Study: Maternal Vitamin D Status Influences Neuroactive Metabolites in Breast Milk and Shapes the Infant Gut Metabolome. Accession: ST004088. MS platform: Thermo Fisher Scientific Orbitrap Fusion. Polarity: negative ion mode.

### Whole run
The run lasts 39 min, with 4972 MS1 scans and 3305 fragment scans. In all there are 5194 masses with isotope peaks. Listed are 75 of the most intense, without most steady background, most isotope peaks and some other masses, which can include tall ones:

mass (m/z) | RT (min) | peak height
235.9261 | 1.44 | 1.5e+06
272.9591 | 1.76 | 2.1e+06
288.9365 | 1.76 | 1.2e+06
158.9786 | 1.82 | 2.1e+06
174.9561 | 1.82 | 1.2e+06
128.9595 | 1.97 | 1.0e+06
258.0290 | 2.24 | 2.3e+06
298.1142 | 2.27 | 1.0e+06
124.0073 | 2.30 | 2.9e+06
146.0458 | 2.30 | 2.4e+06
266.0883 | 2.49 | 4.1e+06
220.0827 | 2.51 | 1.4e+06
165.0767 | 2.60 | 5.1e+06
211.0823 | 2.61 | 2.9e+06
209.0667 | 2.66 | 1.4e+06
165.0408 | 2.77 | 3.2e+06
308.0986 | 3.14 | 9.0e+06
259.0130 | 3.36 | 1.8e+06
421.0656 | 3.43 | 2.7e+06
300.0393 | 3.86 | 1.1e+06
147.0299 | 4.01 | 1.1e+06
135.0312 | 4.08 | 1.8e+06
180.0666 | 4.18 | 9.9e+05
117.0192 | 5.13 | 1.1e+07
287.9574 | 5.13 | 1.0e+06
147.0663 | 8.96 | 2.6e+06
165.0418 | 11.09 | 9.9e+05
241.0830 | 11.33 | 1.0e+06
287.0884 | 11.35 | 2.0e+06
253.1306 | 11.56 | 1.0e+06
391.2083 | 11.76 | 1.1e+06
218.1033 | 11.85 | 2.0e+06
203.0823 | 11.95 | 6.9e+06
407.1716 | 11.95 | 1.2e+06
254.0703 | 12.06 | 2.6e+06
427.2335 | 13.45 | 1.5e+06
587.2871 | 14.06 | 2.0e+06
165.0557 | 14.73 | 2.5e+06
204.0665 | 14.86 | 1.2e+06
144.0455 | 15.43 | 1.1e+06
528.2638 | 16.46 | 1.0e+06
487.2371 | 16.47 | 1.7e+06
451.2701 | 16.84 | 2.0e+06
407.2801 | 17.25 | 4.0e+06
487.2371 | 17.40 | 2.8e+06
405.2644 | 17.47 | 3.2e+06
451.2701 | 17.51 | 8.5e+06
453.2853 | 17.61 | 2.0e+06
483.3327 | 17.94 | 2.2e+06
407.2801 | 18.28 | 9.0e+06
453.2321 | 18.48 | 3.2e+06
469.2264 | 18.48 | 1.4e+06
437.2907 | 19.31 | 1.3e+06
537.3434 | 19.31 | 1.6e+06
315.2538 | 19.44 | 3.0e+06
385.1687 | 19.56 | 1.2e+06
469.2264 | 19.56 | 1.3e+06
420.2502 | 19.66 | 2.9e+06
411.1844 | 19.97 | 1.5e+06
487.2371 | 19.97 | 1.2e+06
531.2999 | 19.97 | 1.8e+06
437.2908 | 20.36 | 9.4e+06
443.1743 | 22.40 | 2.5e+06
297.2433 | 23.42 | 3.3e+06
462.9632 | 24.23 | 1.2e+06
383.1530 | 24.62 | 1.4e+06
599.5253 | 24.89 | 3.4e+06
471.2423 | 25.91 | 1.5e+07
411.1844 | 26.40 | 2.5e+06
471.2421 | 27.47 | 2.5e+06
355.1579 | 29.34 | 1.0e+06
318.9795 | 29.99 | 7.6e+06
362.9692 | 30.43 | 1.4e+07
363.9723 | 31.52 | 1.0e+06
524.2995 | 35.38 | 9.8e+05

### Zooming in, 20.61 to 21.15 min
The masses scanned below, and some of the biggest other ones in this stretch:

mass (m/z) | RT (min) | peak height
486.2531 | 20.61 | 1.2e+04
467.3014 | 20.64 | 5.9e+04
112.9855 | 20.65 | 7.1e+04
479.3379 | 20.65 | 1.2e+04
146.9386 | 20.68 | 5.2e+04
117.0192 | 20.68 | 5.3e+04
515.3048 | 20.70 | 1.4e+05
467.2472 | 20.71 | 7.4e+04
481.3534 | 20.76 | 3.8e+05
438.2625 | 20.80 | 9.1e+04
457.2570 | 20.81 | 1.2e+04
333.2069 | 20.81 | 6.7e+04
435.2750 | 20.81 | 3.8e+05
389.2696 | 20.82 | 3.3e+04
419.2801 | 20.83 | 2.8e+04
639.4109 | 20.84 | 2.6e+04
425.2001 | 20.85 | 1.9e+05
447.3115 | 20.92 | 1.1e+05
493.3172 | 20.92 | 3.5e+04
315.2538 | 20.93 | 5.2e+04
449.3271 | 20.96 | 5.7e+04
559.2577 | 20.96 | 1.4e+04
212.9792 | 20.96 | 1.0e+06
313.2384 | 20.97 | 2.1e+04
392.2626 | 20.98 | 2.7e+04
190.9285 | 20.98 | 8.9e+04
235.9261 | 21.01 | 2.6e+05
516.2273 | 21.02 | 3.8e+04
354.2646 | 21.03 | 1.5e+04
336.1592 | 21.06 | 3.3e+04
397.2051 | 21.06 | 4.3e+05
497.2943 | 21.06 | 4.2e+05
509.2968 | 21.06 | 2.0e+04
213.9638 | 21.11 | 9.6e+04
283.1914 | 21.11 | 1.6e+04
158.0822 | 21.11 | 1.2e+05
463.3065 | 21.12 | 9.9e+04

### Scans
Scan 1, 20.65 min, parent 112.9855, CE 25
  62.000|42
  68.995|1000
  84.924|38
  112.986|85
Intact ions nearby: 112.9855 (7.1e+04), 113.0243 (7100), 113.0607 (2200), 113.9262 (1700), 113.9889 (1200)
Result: Likely Trifluoroacetic acid, O=C(O)C(F)(F)F (C2HF3O2, [M-H]-). Class: Carboxylic acids and derivatives.
Ranked candidates for C2HF3O2 [M-H]-:
0.77 Trifluoroacetic acid, O=C(O)C(F)(F)F
0.23 not listed
Fragment ions:
m/z 112.986 precursor
m/z 68.995 CF3- loss of CO2

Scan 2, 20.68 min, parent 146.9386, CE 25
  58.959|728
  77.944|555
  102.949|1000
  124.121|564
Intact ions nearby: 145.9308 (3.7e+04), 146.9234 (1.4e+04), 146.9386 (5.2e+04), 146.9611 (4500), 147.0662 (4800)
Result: Reads as inorganic or metal-containing ion.

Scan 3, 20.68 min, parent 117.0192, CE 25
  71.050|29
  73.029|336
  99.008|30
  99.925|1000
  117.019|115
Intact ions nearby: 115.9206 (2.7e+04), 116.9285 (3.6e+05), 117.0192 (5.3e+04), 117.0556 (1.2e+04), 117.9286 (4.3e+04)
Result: C4H5O4-; most likely C4H6O4 as [M-H]-. No structure assigned. The spectrum may be mixed.

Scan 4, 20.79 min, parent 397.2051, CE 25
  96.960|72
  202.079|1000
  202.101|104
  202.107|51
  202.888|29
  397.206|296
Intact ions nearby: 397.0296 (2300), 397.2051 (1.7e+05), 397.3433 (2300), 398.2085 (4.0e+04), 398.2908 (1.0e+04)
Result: Tentative formulas, best first: C21H33O5S-, score 0.19.

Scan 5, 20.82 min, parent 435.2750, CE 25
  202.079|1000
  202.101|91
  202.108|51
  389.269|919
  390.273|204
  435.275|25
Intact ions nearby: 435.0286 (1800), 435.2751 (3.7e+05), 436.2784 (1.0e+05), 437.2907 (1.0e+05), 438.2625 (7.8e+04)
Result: Composition C25H39O6-; not identified further. Class: Steroids and steroid derivatives.
Fragment ions:
m/z 435.275 precursor
m/z 389.269 C24H37O4- loss of CH2O2

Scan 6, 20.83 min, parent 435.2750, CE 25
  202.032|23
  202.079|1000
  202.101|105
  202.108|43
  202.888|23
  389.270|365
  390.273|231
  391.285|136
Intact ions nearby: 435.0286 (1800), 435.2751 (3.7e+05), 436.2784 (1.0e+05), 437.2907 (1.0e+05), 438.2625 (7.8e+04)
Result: Composition C25H39O6-; not identified further. Class: Steroids and steroid derivatives.
Fragment ions:
m/z 391.285 C24H39O4- loss of CO2
m/z 389.270 C24H37O4- loss of CH2O2

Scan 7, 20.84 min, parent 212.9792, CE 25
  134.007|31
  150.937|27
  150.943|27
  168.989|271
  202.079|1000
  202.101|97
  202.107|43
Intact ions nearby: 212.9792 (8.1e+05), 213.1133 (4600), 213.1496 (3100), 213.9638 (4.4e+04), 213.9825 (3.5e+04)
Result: Composition C4F7O2-; not identified further. Some main peaks are unassigned, so the spectrum may be mixed.

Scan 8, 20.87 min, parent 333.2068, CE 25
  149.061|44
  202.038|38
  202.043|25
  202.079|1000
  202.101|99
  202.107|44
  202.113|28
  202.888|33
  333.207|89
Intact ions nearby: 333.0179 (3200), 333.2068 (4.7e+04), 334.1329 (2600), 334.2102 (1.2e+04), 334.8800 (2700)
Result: Best ion formula, uncertain: C20H29O4-. Some main peaks are unassigned, so the spectrum may be mixed.

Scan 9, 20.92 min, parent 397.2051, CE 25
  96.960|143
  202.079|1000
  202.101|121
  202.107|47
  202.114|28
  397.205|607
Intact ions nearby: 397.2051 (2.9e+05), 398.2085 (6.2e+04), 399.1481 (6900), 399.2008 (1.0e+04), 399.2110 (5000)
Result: Tentative formulas, best first: C21H33O5S-, score 0.34.

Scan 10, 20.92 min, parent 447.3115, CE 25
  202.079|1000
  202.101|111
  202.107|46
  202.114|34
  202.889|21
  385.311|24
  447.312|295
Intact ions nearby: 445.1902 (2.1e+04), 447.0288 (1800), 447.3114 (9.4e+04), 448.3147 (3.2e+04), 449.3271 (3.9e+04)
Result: Tentative formulas, best first: C27H43O5-, score 0.87. The first would be C27H44O5 as [M-H]-.

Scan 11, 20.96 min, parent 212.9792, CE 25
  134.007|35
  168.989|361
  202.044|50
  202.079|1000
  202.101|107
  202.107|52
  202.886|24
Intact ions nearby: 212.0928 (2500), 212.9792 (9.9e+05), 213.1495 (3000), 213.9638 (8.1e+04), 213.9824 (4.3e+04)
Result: Composition C4F7O2-; not identified further. Some main peaks are unassigned, so the spectrum may be mixed.

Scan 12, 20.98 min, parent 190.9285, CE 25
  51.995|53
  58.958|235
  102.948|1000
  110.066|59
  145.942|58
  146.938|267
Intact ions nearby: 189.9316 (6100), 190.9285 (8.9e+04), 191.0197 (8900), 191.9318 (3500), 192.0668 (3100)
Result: Reads as inorganic or metal-containing ion.

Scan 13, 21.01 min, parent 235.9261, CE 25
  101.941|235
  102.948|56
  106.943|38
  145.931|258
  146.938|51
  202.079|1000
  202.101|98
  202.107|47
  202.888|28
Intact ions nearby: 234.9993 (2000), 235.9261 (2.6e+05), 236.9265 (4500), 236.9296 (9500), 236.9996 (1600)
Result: Reads as inorganic or metal-containing ion.

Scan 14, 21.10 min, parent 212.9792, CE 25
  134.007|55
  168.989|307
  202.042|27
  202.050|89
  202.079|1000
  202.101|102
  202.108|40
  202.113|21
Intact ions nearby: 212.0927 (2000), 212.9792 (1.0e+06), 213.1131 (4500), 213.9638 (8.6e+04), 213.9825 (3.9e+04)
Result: Composition C4F7O2-; not identified further. Some main peaks are unassigned, so the spectrum may be mixed.

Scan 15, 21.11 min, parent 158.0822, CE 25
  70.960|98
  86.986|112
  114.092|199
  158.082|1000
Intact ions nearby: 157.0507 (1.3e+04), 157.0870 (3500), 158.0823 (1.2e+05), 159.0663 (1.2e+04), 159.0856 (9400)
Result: C7H12NO3-; most likely C7H13NO3 as [M-H]-. No structure assigned.

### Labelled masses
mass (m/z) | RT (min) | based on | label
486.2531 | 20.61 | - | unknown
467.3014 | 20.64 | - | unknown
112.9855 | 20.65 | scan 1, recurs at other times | likely Trifluoroacetic acid, C2HF3O2 [M-H]-, usually a lab contaminant (perhaps background, or a peak's tail)
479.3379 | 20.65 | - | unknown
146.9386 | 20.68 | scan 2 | probably an inorganic or metal-containing ion
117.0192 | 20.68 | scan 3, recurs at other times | probably C4H6O4 [M-H]- (the spectrum may be mixed) (perhaps background, or a peak's tail)
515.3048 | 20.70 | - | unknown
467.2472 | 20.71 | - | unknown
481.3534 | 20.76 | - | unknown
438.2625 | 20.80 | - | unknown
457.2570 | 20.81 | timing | probably [M-H+HCOONa]- of the molecule that gives 435.2750 (C24H38O4)
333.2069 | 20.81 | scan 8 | tentatively C20H29O4- (the spectrum may be mixed)
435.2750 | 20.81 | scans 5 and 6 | C25H39O6-, which with 389.2696 and 457.2570 fits [M+HCOO]- of C24H38O4
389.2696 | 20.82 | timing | probably [M-H]- of the molecule that gives 435.2750 (C24H38O4)
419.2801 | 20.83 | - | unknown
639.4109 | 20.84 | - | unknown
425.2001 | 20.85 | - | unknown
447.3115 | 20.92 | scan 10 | unknown
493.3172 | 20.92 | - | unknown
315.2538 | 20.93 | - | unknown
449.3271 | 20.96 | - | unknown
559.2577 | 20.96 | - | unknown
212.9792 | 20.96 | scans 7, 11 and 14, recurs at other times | probably C4F7O2- (the spectrum may be mixed) (perhaps background, or a peak's tail)
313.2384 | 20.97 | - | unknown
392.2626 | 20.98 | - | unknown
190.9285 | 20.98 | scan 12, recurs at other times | probably an inorganic or metal-containing ion (perhaps background, or a peak's tail)
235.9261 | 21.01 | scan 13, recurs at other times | probably an inorganic or metal-containing ion (perhaps background, or a peak's tail)
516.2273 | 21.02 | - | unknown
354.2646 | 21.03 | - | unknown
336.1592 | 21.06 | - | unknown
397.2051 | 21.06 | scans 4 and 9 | unknown
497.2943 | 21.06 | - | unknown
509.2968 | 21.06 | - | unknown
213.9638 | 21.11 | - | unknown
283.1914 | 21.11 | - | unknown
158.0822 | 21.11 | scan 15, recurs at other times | probably C7H13NO3 [M-H]- (perhaps background, or a peak's tail)
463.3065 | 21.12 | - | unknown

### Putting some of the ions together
- At 20.81 min, 3 masses probably come from one molecule, C24H38O4: 435.2750 [M+HCOO]-, 389.2696 [M-H]- and 457.2570 [M-H+HCOONa]-.